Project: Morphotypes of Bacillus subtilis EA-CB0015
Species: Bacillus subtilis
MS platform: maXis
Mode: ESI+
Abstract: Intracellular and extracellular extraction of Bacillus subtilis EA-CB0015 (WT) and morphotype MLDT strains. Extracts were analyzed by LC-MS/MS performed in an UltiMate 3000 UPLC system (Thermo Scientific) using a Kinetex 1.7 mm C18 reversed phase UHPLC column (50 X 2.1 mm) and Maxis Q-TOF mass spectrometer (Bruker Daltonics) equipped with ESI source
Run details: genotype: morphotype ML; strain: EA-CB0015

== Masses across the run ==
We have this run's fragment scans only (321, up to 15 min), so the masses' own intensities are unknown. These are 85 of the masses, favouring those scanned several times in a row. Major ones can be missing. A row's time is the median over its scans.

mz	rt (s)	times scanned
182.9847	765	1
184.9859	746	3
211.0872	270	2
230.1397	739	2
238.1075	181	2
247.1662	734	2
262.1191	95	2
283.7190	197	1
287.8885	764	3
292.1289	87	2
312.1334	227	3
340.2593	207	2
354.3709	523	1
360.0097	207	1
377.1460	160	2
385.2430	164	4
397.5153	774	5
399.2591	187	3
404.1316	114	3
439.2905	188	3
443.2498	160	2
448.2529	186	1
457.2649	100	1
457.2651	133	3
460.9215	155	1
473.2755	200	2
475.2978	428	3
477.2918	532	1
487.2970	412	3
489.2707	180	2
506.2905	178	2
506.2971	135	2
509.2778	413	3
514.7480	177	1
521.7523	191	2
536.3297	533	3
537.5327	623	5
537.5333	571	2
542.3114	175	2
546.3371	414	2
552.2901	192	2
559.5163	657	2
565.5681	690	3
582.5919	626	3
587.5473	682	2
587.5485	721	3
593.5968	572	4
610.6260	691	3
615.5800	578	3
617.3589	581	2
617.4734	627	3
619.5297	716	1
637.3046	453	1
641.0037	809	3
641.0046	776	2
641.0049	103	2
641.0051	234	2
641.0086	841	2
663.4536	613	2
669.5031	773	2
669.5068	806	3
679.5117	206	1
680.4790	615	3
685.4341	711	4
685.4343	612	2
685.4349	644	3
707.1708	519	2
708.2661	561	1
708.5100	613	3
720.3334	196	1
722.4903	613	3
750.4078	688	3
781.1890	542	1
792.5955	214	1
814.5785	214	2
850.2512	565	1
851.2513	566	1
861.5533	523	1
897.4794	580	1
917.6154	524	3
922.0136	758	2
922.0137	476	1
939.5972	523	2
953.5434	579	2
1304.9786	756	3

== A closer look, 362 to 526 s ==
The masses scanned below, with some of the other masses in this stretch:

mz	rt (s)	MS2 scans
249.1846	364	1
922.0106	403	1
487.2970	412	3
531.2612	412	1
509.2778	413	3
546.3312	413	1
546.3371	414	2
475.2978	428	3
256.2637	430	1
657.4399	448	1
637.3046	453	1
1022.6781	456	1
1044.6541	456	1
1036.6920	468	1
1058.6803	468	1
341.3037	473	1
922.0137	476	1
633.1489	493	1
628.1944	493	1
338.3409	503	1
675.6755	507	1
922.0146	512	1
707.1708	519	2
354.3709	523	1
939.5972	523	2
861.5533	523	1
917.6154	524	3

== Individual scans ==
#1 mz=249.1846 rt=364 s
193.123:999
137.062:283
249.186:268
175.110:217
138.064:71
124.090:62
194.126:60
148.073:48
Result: [M+H]+ of C16H24O2; best candidate, uncertain: 3',5'-Bis(tert-butyl)-4'-hydroxyacetophenone, CC(=O)c1cc(C(C)(C)C)c(O)c(C(C)(C)C)c1. A better scan would help confirm this. Confidence 0.62.
Ranked candidates for C16H24O2 [M+H]+:
3',5'-Bis(tert-butyl)-4'-hydroxyacetophenone, CC(=O)c1cc(C(C)(C)C)c(O)c(C(C)(C)C)c1 0.62
other 0.38
Peaks:
m/z 193.123 C12H17O2+ (loss of C4H8)
m/z 249.186 C16H25O2+ precursor

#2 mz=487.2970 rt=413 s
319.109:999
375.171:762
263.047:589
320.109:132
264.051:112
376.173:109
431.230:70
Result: [M+H]+ of C29H43O4P; best candidate, uncertain: CC(C)(C)c1cc2c(c(C(C)(C)C)c1)OP(=O)(O)Oc1c(cc(C(C)(C)C)cc1C(C)(C)C)C2. Confidence 0.57. Class: Organic phosphoric acids and derivatives.
Ranked candidates for C29H43O4P [M+H]+:
CC(C)(C)c1cc2c(c(C(C)(C)C)c1)OP(=O)(O)Oc1c(cc(C(C)(C)C)cc1C(C)(C)C)C2 0.57
other 0.43
Peaks:
m/z 263.047 C13H12O4P+
m/z 319.109 C17H20O4P+ (loss of C12H24)
m/z 375.171 C21H28O4P+ (loss of C8H16)

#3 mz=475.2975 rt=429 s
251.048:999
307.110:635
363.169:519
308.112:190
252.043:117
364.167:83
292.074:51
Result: C28H44O4P+; most likely C28H43O4P as [M+H]+. No structure assigned. Confidence 0.87. Class: Organic phosphoric acids and derivatives.
Peaks:
m/z 307.110 C16H20O4P+ (loss of C12H24)

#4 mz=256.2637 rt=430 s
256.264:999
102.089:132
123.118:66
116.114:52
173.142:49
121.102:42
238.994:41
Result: Tentative composition C16H34NO+. A better scan would help confirm this.

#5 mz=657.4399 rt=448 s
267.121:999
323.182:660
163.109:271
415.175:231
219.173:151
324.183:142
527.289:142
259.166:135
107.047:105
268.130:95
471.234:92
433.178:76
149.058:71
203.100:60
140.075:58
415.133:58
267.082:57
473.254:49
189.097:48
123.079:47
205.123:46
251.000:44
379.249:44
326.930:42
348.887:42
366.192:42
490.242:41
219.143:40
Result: [M+H]+ of C39H60O8; best candidate, uncertain: CC(C)(C)c1cc(CCC(=O)OCC(CO)(CO)COC(=O)CCc2cc(C(C)(C)C)c(O)c(C(C)(C)C)c2)cc(C(C)(C)C)c1O. Confidence 0.56. Class: Benzene and substituted derivatives. A better scan would help confirm this.
Ranked candidates for C39H60O8 [M+H]+:
CC(C)(C)c1cc(CCC(=O)OCC(CO)(CO)COC(=O)CCc2cc(C(C)(C)C)c(O)c(C(C)(C)C)c2)cc(C(C)(C)C)c1O 0.56
CC(C)(C)c1cc(CCC(=O)OCC(C)(COC(=O)CCc2cc(C(C)(C)C)c(O)c(C(C)(C)C)c2)C(O)O)cc(C(C)(C)C)c1O 0.05
other 0.39
Peaks:
m/z 123.079 C8H11O+
m/z 205.123 C13H17O2+
m/z 267.082 C20H11O+
m/z 267.121 C14H19O5+
m/z 323.182 C25H23+
m/z 379.249 C22H35O5+
m/z 415.175 C23H27O7+
m/z 473.254 C27H37O7+ (loss of C12H24O)

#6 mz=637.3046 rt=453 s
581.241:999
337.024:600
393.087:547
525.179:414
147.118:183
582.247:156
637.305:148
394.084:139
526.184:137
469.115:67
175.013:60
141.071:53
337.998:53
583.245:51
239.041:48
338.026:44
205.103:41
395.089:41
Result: Tentative composition C33H51O8P2+. Confidence 0.58.
Ranked candidates for C33H50O8P2 [M+H]+:
CC(C)(C)c1ccc(OP2(=O)OCC3(CO2)COP(=O)(Oc2ccc(C(C)(C)C)cc2C(C)(C)C)OC3)c(C(C)(C)C)c1 0.47
other 0.53
Peaks:
m/z 141.071 C11H9+
m/z 147.118 C11H15+
m/z 205.103 C16H13+
m/z 393.087 C15H23O8P2+
m/z 469.115 C21H27O8P2+ (loss of C12H24)
m/z 525.179 C25H35O8P2+ (loss of C8H16)
m/z 581.241 C29H43O8P2+ (loss of C4H8)
m/z 637.305 C33H51O8P2+ precursor

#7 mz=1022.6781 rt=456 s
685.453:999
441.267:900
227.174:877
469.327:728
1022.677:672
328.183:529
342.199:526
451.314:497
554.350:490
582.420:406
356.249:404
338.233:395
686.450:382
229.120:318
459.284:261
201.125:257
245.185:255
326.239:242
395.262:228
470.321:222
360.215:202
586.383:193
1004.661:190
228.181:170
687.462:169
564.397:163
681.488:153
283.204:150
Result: [M+H]+ of C52H91N7O13; probably Surfactin B, CC(C)CCCCCCCCC1CC(=O)NC(CCC(=O)O)C(=O)NC(CC(C)C)C(=O)NC(CC(C)C)C(=O)NC(C(C)C)C(=O)NC(CC(=O)O)C(=O)NC(CC(C)C)C(=O)NC(CC(C)C)C(=O)O1 or a near isomer. Confidence 0.76. Class: Peptidomimetics. A better scan would help confirm this.
Ranked candidates for C52H91N7O13 [M+H]+:
Surfactin B, CC(C)CCCCCCCCC1CC(=O)NC(CCC(=O)O)C(=O)NC(CC(C)C)C(=O)NC(CC(C)C)C(=O)NC(C(C)C)C(=O)NC(CC(=O)O)C(=O)NC(CC(C)C)C(=O)NC(CC(C)C)C(=O)O1 0.22
Surfactin, CCCCCCCCCCCC1CC(=O)NC(CCC(=O)O)C(=O)NC(CC(C)C)C(=O)NC(CC(C)C)C(=O)NC(C(C)C)C(=O)NC(CC(=O)O)C(=O)NC(CC(C)C)C(=O)NC(CC(C)C)C(=O)O1 0.13
CCC(C)C1NC(=O)C(CC(C)C)NC(=O)C(CC(=O)O)NC(=O)C(C(C)C)NC(=O)C(CC(C)C)NC(=O)C(CC(C)C)NC(=O)C(CCC(=O)O)NC(=O)CC(CCCCCCCCC(C)C)OC1=O 0.09
CCC(C)CCCCCCCC1CC(=O)NC(CCC(=O)O)C(=O)NC(CC(C)C)C(=O)NC(CC(C)C)C(=O)NC(C(C)C)C(=O)NC(CC(=O)O)C(=O)NC(CC(C)C)C(=O)NC(CC(C)C)C(=O)O1 0.04
CC(C)CCCCCCCCCC1CC(=O)NC(CC(=O)O)C(=O)NC(CC(C)C)C(=O)NC(CC(C)C)C(=O)NC(C(C)C)C(=O)NC(C(C)C)C(=O)NC(CCC(=O)O)C(=O)NC(CC(C)C)C(=O)O1 0.03
other 0.49
Peaks:
m/z 201.125 C9H17N2O3+
m/z 283.204 C15H27N2O3+
m/z 326.239 C12H32N5O5+
m/z 1004.661 C52H90N7O12+ (loss of H2O)
m/z 1022.677 C52H92N7O13+ precursor

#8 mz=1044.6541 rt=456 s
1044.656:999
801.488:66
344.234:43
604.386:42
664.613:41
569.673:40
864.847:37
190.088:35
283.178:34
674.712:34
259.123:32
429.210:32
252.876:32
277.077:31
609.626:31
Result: Elutes with scan 7, and together they fit one molecule, C52H91N7O13, as [M+H]+ there and [M+Na]+ here. [M+Na]+ of C52H91N7O13; probably Surfactin B, CC(C)CCCCCCCCC1CC(=O)NC(CCC(=O)O)C(=O)NC(CC(C)C)C(=O)NC(CC(C)C)C(=O)NC(C(C)C)C(=O)NC(CC(=O)O)C(=O)NC(CC(C)C)C(=O)NC(CC(C)C)C(=O)O1 or a near isomer. Confidence 0.77. Class: Peptidomimetics. A better scan would help confirm this.
Ranked candidates for C52H91N7O13 [M+Na]+:
Surfactin B, CC(C)CCCCCCCCC1CC(=O)NC(CCC(=O)O)C(=O)NC(CC(C)C)C(=O)NC(CC(C)C)C(=O)NC(C(C)C)C(=O)NC(CC(=O)O)C(=O)NC(CC(C)C)C(=O)NC(CC(C)C)C(=O)O1 0.42
Surfactin, CCCCCCCCCCCC1CC(=O)NC(CCC(=O)O)C(=O)NC(CC(C)C)C(=O)NC(CC(C)C)C(=O)NC(C(C)C)C(=O)NC(CC(=O)O)C(=O)NC(CC(C)C)C(=O)NC(CC(C)C)C(=O)O1 0.04
other 0.54
Peaks:
m/z 190.088 C11H12NO2+
m/z 609.626 C39H81N2O2+
m/z 1044.656 C52H91N7NaO13+ precursor

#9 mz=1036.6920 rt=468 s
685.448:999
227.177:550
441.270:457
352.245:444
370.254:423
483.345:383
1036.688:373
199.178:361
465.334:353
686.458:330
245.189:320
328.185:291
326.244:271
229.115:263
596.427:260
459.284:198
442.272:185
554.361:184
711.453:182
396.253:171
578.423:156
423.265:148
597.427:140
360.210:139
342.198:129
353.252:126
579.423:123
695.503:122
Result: C53H94N7O13+; most likely C53H93N7O13 as [M+H]+. No structure assigned. Confidence 0.96.
Ranked candidates for C53H93N7O13 [M+H]+:
Surfactin C, CC(C)CCCCCCCCCC1CC(O)=NC(CCC(=O)O)C(O)=NC(CC(C)C)C(O)=NC(CC(C)C)C(O)=NC(C(C)C)C(O)=NC(CC(=O)O)C(O)=NC(CC(C)C)C(O)=NC(CC(C)C)C(=O)O1 0.11
CCCCCCCCCCCCC1CC(=O)NC(CCC(=O)O)C(=O)NC(CC(C)C)C(=O)NC(CC(C)C)C(=O)NC(C(C)C)C(=O)NC(CC(=O)O)C(=O)NC(CC(C)C)C(=O)NC(CC(C)C)C(=O)O1 0.11
CCC(C)CCCCCCCCC1CC(O)=NC(CCC(=O)O)C(O)=NC(CC(C)C)C(O)=NC(CC(C)C)C(O)=NC(C(C)C)C(O)=NC(CC(=O)O)C(O)=NC(CC(C)C)C(O)=NC(CC(C)C)C(=O)O1 0.06
CC(C)CCCCCCCCCCC1OC(=O)C(CC(C)C)NC(=O)C(CC(C)C)NC(=O)C(CC(=O)O)NC(=O)C(C(C)C)NC(=O)C(CC(C)C)NC(=O)C(CC(C)C)NC(=O)C(CCC(=O)O)NC1=O 0.04
other 0.68
Peaks:
m/z 227.177 C12H23N2O2+
m/z 229.115 C5H17N4O6+
m/z 326.244 C17H32N3O3+
m/z 1036.688 C53H94N7O13+ precursor

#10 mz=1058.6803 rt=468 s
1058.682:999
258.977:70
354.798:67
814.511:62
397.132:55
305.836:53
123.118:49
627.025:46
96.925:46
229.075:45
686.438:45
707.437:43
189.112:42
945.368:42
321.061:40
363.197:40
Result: Appears at about the same time as scan 9, and the two masses fit one molecule, C53H93N7O13, as [M+H]+ there and [M+Na]+ here. So this ion is probably C53H93N7NaO13+.
Ranked candidates for C53H93N7O13 [M+Na]+:
Surfactin C, CC(C)CCCCCCCCCC1CC(O)=NC(CCC(=O)O)C(O)=NC(CC(C)C)C(O)=NC(CC(C)C)C(O)=NC(C(C)C)C(O)=NC(CC(=O)O)C(O)=NC(CC(C)C)C(O)=NC(CC(C)C)C(=O)O1 0.04
CCCCCCCCCCCCC1CC(=O)NC(CCC(=O)O)C(=O)NC(CC(C)C)C(=O)NC(CC(C)C)C(=O)NC(C(C)C)C(=O)NC(CC(=O)O)C(=O)NC(CC(C)C)C(=O)NC(CC(C)C)C(=O)O1 0.03
CCC(C)CCCCCCCCC1CC(O)=NC(CCC(=O)O)C(O)=NC(CC(C)C)C(O)=NC(CC(C)C)C(O)=NC(C(C)C)C(O)=NC(CC(=O)O)C(O)=NC(CC(C)C)C(O)=NC(CC(C)C)C(=O)O1 0.03
CCC(C)CCCCCCCCC1CC(=O)NC(CCC(=O)O)C(=O)NC(CC(C)C)C(=O)NC(CC(C)C)C(=O)NC(C(C)C)C(=O)NC(CC(=O)O)C(=O)NC(CC(C)C)C(=O)NC(C(C)CC)C(=O)O1 0.03
other 0.87
Peaks:
m/z 123.118 C9H15+
m/z 1058.682 C53H93N7NaO13+ precursor

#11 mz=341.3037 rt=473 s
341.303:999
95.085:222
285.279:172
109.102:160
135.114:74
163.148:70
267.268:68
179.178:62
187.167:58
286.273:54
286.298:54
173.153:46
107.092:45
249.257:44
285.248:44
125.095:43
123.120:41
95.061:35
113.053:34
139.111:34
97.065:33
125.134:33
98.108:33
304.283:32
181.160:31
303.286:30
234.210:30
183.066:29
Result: Tentative composition C21H41O3+. Confidence 0.80.
Peaks:
m/z 95.085 C7H11+
m/z 97.065 C6H9O+
m/z 109.102 C8H13+
m/z 125.134 C9H17+
m/z 163.148 C12H19+
m/z 173.153 C10H21O2+ (loss of C11H20O)
m/z 179.178 C13H23+ (loss of C8H18O3)
m/z 181.160 C12H21O+ (loss of C9H20O2)
m/z 249.257 C18H33+ (loss of C3H8O3)
m/z 267.268 C18H35O+ (loss of C3H6O2)
m/z 285.279 C18H37O2+ (loss of C3H4O)
m/z 341.303 C21H41O3+ precursor

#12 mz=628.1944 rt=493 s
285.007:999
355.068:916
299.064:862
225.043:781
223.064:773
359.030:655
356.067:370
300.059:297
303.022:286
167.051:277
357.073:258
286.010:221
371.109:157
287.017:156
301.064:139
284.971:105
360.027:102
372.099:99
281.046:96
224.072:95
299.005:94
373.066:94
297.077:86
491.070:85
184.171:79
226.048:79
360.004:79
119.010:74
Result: Likely siloxane background ion. Confidence 0.95.

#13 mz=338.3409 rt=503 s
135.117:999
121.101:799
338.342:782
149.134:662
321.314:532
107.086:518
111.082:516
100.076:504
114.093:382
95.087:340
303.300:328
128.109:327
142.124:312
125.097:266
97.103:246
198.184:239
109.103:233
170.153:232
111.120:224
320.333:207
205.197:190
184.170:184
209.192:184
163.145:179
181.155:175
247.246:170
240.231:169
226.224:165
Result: A weak lead: FA 22:1 amide, C22H43NO, [M+H]+. Confidence 0.57.
Peaks:
m/z 95.087 C7H11+
m/z 100.076 C5H10NO+
m/z 107.086 C8H11+
m/z 111.082 C7H11O+
m/z 121.101 C9H13+
m/z 125.097 C8H13O+
m/z 135.117 C10H15+
m/z 142.124 C8H16NO+ (loss of C14H28)
m/z 149.134 C11H17+
m/z 170.153 C10H20NO+ (loss of C12H24)
m/z 184.170 C11H22NO+ (loss of C11H22)
m/z 209.192 C14H25O+ (loss of C8H19N)
m/z 240.231 C15H30NO+ (loss of C7H14)
m/z 320.333 C22H42N+ (loss of H2O)
m/z 321.314 C22H41O+ (loss of NH3)
m/z 338.342 C22H44NO+ precursor

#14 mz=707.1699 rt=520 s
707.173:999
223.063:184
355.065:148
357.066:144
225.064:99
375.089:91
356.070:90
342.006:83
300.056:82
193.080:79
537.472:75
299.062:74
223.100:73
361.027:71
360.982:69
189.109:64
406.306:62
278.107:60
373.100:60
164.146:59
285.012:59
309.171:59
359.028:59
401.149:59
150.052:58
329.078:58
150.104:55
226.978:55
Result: Likely siloxane background ion. A better scan would help confirm this. Confidence 0.93.

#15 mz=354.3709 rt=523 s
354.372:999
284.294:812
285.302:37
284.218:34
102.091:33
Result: C23H48NO+; most likely C23H47NO as [M+H]+. No structure assigned. Confidence 0.84.
Peaks:
m/z 102.091 C5H12NO+
m/z 284.294 C18H38NO+ (loss of C5H10)
m/z 354.372 C23H48NO+ precursor

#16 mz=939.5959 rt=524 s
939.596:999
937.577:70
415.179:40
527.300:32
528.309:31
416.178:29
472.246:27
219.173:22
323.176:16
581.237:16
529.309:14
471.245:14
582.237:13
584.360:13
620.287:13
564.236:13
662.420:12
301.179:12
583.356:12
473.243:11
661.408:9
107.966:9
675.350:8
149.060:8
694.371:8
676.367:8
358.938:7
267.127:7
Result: Tentative composition C56H84NaO10+. This ion alone may not settle the call. Confidence 0.80.
Peaks:
m/z 149.060 C9H9O2+
m/z 415.179 C23H27O7+
m/z 529.309 C36H42NaO2+
m/z 939.596 C56H84NaO10+ precursor

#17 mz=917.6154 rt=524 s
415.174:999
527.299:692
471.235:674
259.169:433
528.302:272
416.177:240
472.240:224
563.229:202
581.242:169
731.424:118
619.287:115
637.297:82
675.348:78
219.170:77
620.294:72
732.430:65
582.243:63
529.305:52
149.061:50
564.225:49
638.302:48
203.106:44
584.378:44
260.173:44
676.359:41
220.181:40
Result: Likely CC(C)(C)c1cc(CCC(=O)OCC(CO)(COC(=O)CCc2cc(C(C)(C)C)c(O)c(C(C)(C)C)c2)COC(=O)CCc2cc(C(C)(C)C)c(O)c(C(C)(C)C)c2)cc(C(C)(C)C)c1O (C56H84O10, [M+H]+). Confidence 0.72.
Ranked candidates for C56H84O10 [M+H]+:
CC(C)(C)c1cc(CCC(=O)OCC(CO)(COC(=O)CCc2cc(C(C)(C)C)c(O)c(C(C)(C)C)c2)COC(=O)CCc2cc(C(C)(C)C)c(O)c(C(C)(C)C)c2)cc(C(C)(C)C)c1O 0.72
other 0.28
Peaks:
m/z 149.061 C9H9O2+
m/z 203.106 C13H15O2+
m/z 259.169 C17H23O2+
m/z 415.174 C23H27O7+
m/z 527.299 C31H43O7+
m/z 563.229 C32H35O9+
m/z 581.242 C32H37O10+
m/z 619.287 C36H43O9+
m/z 637.297 C36H45O10+

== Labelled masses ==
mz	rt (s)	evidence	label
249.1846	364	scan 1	tentatively 3',5'-Bis(tert-butyl)-4'-hydroxyacetophenone, C16H24O2 [M+H]+, usually a lab contaminant
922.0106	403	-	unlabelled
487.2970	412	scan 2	tentatively CC(C)(C)c1cc2c(c(C(C)(C)C)c1)OP(=O)(O)Oc1c(cc(C(C)(C)C)cc1C(C)(C)C)C2, C29H43O4P [M+H]+, usually a lab contaminant
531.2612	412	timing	probably [M+2Na-H]+ of the molecule that gives 487.2970 (C29H43O4P), usually a lab contaminant
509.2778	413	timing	probably [M+Na]+ of the molecule that gives 487.2970 (C29H43O4P), usually a lab contaminant
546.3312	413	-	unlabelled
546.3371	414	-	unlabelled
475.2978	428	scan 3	probably C28H43O4P [M+H]+
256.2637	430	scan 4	tentatively C16H34NO+
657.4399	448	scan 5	tentatively CC(C)(C)c1cc(CCC(=O)OCC(CO)(CO)COC(=O)CCc2cc(C(C)(C)C)c(O)c(C(C)(C)C)c2)cc(C(C)(C)C)c1O, C39H60O8 [M+H]+, usually a lab contaminant
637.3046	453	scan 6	tentatively C33H51O8P2+
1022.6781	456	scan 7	likely Surfactin B or an isomer, C52H91N7O13 [M+H]+
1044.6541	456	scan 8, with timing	probably [M+Na]+ of the molecule that gives 1022.6781 (likely Surfactin B or an isomer)
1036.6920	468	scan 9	probably C53H93N7O13 [M+H]+
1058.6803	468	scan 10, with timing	probably [M+Na]+ of the molecule that gives 1036.6920 (C53H93N7O13)
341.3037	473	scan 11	tentatively C21H41O3+
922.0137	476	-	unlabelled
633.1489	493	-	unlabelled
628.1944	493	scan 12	probably a siloxane background ion
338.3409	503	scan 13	tentatively FA 22:1 amide, C22H43NO [M+H]+, usually a lab contaminant
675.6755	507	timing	probably [2M+H]+ of the molecule that gives 338.3409 (tentatively FA 22:1 amide), usually a lab contaminant
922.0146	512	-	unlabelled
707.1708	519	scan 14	probably a siloxane background ion
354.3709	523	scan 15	probably C23H47NO [M+H]+
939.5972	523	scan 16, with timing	probably [M+Na]+ of the molecule that gives 917.6154 (C56H84O10), usually a lab contaminant
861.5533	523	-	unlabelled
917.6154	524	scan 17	likely CC(C)(C)c1cc(CCC(=O)OCC(CO)(COC(=O)CCc2cc(C(C)(C)C)c(O)c(C(C)(C)C)c2)COC(=O)CCc2cc(C(C)(C)C)c(O)c(C(C)(C)C)c2)cc(C(C)(C)C)c1O, C56H84O10 [M+H]+, usually a lab contaminant

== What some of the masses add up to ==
- At 412 s, 3 masses probably come from one molecule, tentatively CC(C)(C)c1cc2c(c(C(C)(C)C)c1)OP(=O)(O)Oc1c(cc(C(C)(C)C)cc1C(C)(C)C)C2 (C29H43O4P), usually a lab contaminant: 487.2970 [M+H]+, 509.2778 [M+Na]+ and 531.2612 [M+2Na-H]+.
- At 456 s, 2 masses probably come from one molecule, likely Surfactin B or an isomer (C52H91N7O13): 1022.6781 [M+H]+ and 1044.6541 [M+Na]+.
- At 468 s, 2 masses probably come from one molecule, C53H93N7O13: 1036.6920 [M+H]+ and 1058.6803 [M+Na]+.
- At 503 s, 2 masses probably come from one molecule, tentatively FA 22:1 amide (C22H43NO), usually a lab contaminant: 338.3409 [M+H]+ and 675.6755 [2M+H]+.
- At 524 s, 2 masses probably come from one molecule, likely CC(C)(C)c1cc(CCC(=O)OCC(CO)(COC(=O)CCc2cc(C(C)(C)C)c(O)c(C(C)(C)C)c2)COC(=O)CCc2cc(C(C)(C)C)c(O)c(C(C)(C)C)c2)cc(C(C)(C)C)c1O (C56H84O10), usually a lab contaminant: 917.6154 [M+H]+ and 939.5972 [M+Na]+.